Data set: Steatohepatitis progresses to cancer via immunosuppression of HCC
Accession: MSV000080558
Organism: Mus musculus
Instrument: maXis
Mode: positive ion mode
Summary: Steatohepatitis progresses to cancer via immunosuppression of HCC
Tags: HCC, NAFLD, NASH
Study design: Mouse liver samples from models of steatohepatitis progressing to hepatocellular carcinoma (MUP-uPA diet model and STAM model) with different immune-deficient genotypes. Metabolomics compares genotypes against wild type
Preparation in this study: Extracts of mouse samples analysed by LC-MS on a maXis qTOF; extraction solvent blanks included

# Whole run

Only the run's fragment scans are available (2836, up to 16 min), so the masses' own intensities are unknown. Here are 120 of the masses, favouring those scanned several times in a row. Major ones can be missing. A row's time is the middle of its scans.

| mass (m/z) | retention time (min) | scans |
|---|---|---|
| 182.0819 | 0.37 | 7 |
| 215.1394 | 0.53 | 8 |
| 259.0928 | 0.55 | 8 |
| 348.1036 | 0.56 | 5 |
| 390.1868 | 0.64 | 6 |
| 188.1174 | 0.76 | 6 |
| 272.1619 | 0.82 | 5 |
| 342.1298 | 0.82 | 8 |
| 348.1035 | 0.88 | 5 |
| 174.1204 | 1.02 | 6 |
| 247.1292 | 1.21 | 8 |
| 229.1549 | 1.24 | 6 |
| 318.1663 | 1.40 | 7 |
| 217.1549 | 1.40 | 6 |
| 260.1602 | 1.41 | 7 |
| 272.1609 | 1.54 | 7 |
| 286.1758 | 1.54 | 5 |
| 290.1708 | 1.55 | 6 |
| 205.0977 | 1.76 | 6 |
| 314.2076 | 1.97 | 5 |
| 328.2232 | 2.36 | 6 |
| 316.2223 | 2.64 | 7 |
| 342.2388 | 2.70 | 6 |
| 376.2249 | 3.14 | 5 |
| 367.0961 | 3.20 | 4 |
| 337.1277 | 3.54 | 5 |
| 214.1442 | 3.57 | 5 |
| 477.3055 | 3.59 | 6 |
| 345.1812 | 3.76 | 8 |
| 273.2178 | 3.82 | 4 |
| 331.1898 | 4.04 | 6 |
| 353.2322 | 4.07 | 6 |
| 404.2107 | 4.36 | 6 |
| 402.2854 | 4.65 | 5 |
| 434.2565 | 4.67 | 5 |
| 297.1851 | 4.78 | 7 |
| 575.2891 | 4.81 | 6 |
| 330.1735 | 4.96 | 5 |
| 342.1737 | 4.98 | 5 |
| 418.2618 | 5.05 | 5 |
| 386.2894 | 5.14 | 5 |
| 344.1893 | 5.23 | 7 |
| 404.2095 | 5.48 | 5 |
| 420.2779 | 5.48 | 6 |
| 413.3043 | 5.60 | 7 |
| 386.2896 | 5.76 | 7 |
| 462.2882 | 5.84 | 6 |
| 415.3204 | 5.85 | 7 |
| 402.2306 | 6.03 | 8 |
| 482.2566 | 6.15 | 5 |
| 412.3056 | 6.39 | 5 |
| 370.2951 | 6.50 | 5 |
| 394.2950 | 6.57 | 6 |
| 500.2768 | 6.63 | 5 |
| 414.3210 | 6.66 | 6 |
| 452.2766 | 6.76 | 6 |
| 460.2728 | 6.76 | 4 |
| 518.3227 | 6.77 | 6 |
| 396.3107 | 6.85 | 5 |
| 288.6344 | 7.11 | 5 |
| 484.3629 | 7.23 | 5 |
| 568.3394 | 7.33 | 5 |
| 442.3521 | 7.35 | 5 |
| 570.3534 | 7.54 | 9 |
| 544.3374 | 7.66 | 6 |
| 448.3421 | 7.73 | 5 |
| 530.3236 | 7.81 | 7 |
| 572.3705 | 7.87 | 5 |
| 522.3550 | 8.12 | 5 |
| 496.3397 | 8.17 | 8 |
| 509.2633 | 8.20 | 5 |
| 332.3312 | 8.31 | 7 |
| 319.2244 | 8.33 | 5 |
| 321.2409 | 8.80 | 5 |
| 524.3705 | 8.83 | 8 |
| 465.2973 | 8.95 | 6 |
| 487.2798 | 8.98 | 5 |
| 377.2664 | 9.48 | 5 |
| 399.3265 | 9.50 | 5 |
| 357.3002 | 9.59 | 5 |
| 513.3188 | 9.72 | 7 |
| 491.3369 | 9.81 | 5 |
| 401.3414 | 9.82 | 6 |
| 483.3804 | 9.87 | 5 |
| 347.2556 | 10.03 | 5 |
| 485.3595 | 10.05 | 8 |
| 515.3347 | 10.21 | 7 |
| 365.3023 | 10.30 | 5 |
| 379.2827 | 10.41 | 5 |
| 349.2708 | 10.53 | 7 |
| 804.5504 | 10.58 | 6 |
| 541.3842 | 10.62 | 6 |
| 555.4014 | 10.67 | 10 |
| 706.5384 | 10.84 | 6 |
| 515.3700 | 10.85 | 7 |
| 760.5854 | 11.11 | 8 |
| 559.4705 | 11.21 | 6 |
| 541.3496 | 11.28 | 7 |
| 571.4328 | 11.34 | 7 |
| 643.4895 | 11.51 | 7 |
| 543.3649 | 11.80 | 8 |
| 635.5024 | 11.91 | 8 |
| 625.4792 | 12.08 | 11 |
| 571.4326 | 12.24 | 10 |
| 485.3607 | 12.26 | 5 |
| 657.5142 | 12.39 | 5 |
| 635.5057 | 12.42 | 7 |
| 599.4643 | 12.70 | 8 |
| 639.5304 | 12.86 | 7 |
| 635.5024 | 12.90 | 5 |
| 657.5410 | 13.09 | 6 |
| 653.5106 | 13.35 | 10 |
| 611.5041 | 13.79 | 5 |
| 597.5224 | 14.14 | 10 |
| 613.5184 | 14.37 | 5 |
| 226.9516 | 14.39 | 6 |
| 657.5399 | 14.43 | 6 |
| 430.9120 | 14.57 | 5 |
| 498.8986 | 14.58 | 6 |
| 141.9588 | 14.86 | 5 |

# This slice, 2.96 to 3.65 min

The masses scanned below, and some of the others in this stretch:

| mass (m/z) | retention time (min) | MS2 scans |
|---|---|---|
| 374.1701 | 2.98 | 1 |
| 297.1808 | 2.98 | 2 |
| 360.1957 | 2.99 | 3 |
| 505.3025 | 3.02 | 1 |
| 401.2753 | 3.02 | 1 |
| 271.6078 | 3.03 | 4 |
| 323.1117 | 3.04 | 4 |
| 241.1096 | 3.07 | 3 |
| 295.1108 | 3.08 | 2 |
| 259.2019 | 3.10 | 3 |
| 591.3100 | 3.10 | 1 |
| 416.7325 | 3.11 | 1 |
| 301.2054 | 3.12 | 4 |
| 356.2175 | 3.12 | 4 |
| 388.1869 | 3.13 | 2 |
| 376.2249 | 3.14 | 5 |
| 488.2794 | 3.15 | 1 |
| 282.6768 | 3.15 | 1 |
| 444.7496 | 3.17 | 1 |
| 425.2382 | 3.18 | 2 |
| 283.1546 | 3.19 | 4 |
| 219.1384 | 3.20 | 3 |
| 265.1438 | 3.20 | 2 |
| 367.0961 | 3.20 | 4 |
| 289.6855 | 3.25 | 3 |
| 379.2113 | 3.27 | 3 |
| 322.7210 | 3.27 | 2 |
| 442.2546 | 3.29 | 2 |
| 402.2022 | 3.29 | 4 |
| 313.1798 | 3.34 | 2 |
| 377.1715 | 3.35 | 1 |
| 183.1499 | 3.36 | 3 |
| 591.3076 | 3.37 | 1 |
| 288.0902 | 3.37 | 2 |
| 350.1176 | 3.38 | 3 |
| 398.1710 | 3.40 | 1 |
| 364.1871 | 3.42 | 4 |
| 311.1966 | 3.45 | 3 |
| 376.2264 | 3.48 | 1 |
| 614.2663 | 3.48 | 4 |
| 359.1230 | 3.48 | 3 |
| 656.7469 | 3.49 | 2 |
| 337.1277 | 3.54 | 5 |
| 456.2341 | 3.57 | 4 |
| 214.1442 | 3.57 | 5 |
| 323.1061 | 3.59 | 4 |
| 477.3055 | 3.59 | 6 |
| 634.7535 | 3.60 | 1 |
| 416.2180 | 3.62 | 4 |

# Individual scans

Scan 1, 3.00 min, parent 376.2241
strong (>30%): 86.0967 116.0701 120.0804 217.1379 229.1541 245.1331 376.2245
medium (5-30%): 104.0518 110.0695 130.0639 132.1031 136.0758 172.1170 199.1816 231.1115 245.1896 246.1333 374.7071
Likely formula C20H29N3O4 ([M+H]+, ion C20H30N3O4+). A better scan would help confirm this. Estimated probability 0.73.
Peak assignments:
  376.2245 C20H30N3O4+ precursor
  245.1896 C17H25O+
  245.1331 C19H17+
  231.1115 C13H15N2O2+
  229.1541 C11H21N2O3+
  136.0758 C8H10NO+
  120.0804 C8H10N+
  116.0701 C5H10NO2+
  86.0967 C5H12N+
Candidates for C20H29N3O4 [M+H]+, with the chance of each:
  Phe-Pro-Ile, CCC(C)C(NC(=O)C1CCCN1C(=O)C(N)Cc1ccccc1)C(=O)O 0.31
  none of these 0.69

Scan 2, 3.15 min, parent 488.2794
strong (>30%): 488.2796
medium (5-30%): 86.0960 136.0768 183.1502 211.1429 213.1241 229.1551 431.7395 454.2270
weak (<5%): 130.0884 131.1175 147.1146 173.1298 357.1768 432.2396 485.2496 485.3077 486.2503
By mass alone: 86.0960 C5H12N+.

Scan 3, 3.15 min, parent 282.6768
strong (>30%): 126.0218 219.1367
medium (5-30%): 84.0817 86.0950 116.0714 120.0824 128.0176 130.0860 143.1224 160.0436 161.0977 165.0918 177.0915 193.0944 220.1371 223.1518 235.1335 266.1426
Not annotated.

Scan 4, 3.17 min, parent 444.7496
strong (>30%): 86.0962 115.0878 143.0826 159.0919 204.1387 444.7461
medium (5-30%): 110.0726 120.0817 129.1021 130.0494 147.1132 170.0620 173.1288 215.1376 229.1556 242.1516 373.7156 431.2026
By mass alone: 159.0919 C10H11N2+, 130.0494 C5H8NO3+, 86.0962 C5H12N+.

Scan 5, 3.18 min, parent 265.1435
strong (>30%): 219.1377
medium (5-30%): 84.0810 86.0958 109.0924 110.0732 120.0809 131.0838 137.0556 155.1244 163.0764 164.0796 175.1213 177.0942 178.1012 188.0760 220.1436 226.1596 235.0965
Mass differences fit CH2O2 to 219.1377. By mass alone: 120.0809 C8H10N+, 86.0958 C5H12N+, 84.0810 C5H10N+.

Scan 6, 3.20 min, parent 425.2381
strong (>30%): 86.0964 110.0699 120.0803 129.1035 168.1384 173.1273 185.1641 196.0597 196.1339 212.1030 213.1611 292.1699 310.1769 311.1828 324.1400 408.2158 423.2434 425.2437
By mass alone: 168.1384 C10H18NO+, 120.0803 C8H10N+, 86.0964 C5H12N+.

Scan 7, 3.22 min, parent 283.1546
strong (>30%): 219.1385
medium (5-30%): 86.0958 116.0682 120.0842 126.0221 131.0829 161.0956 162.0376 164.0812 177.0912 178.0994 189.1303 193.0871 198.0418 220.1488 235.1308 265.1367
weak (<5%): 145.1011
Mass differences fit CH2O2 + H2O to 219.1385. By mass alone: 86.0958 C5H12N+.

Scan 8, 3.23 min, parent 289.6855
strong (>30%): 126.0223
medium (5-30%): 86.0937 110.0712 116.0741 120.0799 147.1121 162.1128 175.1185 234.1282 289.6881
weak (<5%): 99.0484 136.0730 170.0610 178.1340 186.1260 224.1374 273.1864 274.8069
Unknown.

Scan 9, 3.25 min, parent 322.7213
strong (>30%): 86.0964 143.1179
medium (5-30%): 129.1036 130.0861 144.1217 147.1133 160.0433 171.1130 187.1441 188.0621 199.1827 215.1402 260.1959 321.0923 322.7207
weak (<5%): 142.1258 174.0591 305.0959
By mass alone: 86.0964 C5H12N+.

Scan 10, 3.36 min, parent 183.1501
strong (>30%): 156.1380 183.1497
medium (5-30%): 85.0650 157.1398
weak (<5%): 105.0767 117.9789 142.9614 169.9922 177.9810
Likely formula C10H18N2O ([M+H]+, ion C10H19N2O+). Estimated probability 0.95.
Peak assignments:
  183.1497 C10H19N2O+ precursor
  156.1380 C9H18NO+
  85.0650 C5H9O+

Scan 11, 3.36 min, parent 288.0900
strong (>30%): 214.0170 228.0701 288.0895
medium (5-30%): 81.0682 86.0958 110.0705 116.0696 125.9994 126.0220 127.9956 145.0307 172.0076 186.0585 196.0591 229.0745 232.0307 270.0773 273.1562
Ion formula probably C12H18NO5S+. A better scan would help confirm this. Estimated probability 0.83.
Peak assignments:
  288.0895 C12H18NO5S+ precursor
  228.0701 C10H14NO3S+
  214.0170 C8H8NO4S+
  186.0585 C8H12NO2S+
  126.0220 C2H8NO3S+
  116.0696 C5H10NO2+
  86.0958 C5H12N+

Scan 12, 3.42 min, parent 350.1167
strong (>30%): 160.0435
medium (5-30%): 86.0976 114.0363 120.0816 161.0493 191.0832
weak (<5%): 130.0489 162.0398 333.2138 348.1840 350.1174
Tentatively Ampicillin, CC1(C)SC2C(NC(=O)C(N)c3ccccc3)C(=O)N2C1C(=O)O or a related isomer (C16H19N3O4S, [M+H]+). A better scan would help confirm this. Estimated probability 0.53.
Peak assignments:
  350.1174 C16H20N3O4S+ precursor
  160.0435 C6H10NO2S+
  120.0816 C8H10N+
  114.0363 C5H8NS+

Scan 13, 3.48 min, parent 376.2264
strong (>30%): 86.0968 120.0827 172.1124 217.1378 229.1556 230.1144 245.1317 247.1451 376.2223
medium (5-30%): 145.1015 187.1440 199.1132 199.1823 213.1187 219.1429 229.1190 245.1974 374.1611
Candidate ion formulas, none certain: C17H34N3O4S+ 0.20. By mass alone: 172.1124 C12H14N+, 145.1015 C11H13+, 86.0968 C5H12N+.

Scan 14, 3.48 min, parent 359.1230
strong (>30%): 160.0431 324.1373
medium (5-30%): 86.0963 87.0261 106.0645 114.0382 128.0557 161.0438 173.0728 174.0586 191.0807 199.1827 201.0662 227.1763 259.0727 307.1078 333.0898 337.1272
By mass alone: 106.0645 C7H8N+, 86.0963 C5H12N+.

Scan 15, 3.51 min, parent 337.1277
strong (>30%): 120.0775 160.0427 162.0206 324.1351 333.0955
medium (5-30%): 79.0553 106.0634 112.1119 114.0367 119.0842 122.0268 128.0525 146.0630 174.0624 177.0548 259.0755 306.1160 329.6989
By mass alone: 112.1119 C7H14N+.

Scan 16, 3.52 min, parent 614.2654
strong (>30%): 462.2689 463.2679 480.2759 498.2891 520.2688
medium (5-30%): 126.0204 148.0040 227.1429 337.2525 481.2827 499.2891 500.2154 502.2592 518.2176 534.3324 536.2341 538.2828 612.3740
Candidate ion formulas, none certain: C33H39F3N3O3S+ 0.32.

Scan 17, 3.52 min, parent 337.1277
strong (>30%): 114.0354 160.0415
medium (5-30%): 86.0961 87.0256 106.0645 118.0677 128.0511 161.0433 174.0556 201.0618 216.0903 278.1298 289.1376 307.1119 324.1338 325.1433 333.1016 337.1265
By mass alone: 106.0645 C7H8N+, 86.0961 C5H12N+.

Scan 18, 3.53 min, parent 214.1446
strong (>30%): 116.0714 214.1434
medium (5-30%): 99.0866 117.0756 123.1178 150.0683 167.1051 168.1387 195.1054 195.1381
Likely formula C11H19NO3 ([M+H]+, ion C11H20NO3+). Estimated probability 0.91. Likely class: Carboxylic acids and derivatives. A better scan would help confirm this.
Peak assignments:
  214.1434 C11H20NO3+ precursor
  168.1387 C10H18NO+
  123.1178 C9H15+
  116.0714 C5H10NO2+
Candidates for C11H19NO3 [M+H]+, with the chance of each:
  1-(4-methylpentanoyl)pyrrolidine-2-carboxylic acid, CC(C)CCC(=O)N1CCCC1C(=O)O (in silico) 0.09
  1-hexanoylpyrrolidine-2-carboxylic acid, CCCCCC(=O)N1CCCC1C(=O)O 0.03
  none of these 0.88

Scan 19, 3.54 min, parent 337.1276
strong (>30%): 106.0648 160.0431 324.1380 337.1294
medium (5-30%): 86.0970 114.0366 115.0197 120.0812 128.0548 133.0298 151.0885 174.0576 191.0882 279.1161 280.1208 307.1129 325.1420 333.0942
By mass alone: 120.0812 C8H10N+, 106.0648 C7H8N+, 86.0970 C5H12N+.

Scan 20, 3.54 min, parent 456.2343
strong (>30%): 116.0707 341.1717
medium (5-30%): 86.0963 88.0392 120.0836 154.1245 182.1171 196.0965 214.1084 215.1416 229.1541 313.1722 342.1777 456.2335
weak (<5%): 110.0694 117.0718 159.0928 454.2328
By mass alone: 116.0707 C5H10NO2+, 88.0392 C3H6NO2+, 86.0963 C5H12N+.

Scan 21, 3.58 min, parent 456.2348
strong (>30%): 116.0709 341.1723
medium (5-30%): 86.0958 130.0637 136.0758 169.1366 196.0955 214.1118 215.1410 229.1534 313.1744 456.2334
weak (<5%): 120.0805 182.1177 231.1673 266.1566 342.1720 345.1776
By mass alone: 136.0758 C8H10NO+, 116.0709 C5H10NO2+, 86.0958 C5H12N+.

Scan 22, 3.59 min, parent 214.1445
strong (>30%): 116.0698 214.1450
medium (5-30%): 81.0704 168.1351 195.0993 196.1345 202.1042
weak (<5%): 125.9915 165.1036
Likely formula C11H19NO3 ([M+H]+, ion C11H20NO3+). Estimated probability 0.91. Likely class: Carboxylic acids and derivatives. A better scan would help confirm this.
Peak assignments:
  214.1450 C11H20NO3+ precursor
  116.0698 C5H10NO2+
  81.0704 C6H9+

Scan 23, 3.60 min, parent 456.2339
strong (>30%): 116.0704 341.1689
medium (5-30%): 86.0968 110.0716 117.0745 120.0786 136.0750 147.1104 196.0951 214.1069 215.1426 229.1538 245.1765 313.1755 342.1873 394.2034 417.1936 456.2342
Candidate ion formulas, none certain: C21H34N3O8+ 0.16. By mass alone: 116.0704 C5H10NO2+, 86.0968 C5H12N+.

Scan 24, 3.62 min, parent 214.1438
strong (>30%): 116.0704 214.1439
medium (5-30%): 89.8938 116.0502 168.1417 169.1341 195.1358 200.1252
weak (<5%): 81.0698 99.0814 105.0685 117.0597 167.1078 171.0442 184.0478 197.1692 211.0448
Likely formula C11H19NO3 ([M+H]+, ion C11H20NO3+). Estimated probability 0.93. Likely class: Carboxylic acids and derivatives. A better scan would help confirm this.
Peak assignments:
  214.1439 C11H20NO3+ precursor
  116.0704 C5H10NO2+
  116.0502 C8H6N+
  99.0814 C6H11O+
  81.0698 C6H9+

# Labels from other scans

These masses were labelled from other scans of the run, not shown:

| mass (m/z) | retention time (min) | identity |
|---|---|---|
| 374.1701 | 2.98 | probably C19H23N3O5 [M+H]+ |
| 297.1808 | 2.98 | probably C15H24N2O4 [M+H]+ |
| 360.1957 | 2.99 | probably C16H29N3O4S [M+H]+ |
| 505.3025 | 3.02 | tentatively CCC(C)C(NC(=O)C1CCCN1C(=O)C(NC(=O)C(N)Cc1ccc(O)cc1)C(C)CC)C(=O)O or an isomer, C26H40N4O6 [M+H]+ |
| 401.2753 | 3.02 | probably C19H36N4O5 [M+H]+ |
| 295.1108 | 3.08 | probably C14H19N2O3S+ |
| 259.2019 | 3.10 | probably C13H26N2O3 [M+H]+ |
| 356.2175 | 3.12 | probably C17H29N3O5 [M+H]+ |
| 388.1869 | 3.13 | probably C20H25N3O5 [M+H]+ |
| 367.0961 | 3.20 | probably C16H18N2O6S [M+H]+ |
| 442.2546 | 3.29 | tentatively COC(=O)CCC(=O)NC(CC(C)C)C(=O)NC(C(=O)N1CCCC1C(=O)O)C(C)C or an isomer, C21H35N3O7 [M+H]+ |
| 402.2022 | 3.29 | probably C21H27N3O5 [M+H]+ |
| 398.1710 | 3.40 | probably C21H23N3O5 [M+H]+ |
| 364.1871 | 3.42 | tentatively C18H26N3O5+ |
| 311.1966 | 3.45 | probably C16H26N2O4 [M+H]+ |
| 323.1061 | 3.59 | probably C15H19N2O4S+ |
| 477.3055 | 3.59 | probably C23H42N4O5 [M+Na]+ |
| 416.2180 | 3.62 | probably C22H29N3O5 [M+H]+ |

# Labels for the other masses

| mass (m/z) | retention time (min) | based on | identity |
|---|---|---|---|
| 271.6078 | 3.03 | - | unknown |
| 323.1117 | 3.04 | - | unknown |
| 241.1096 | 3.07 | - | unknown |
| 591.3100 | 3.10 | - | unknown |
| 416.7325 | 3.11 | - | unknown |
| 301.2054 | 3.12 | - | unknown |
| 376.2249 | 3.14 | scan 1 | probably C20H29N3O4 [M+H]+ |
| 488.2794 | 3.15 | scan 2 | unknown |
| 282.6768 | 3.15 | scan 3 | unknown |
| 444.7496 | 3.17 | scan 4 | unknown |
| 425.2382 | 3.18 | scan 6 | unknown |
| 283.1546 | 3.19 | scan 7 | unknown |
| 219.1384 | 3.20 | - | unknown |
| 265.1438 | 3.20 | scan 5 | unknown |
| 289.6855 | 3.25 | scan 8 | unknown |
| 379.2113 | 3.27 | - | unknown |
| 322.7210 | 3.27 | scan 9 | unknown |
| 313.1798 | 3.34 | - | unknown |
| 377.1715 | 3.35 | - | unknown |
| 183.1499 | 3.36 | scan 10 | probably C10H18N2O [M+H]+ |
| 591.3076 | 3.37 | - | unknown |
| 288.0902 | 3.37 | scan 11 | tentatively C12H18NO5S+ |
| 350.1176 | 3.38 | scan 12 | tentatively Ampicillin or an isomer, C16H19N3O4S [M+H]+ |
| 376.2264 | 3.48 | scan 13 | unknown |
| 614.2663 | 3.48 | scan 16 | unknown |
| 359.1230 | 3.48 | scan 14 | unknown |
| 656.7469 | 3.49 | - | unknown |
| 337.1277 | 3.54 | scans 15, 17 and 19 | unknown |
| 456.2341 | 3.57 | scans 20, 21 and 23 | unknown |
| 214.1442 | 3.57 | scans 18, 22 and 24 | probably C11H19NO3 [M+H]+ |
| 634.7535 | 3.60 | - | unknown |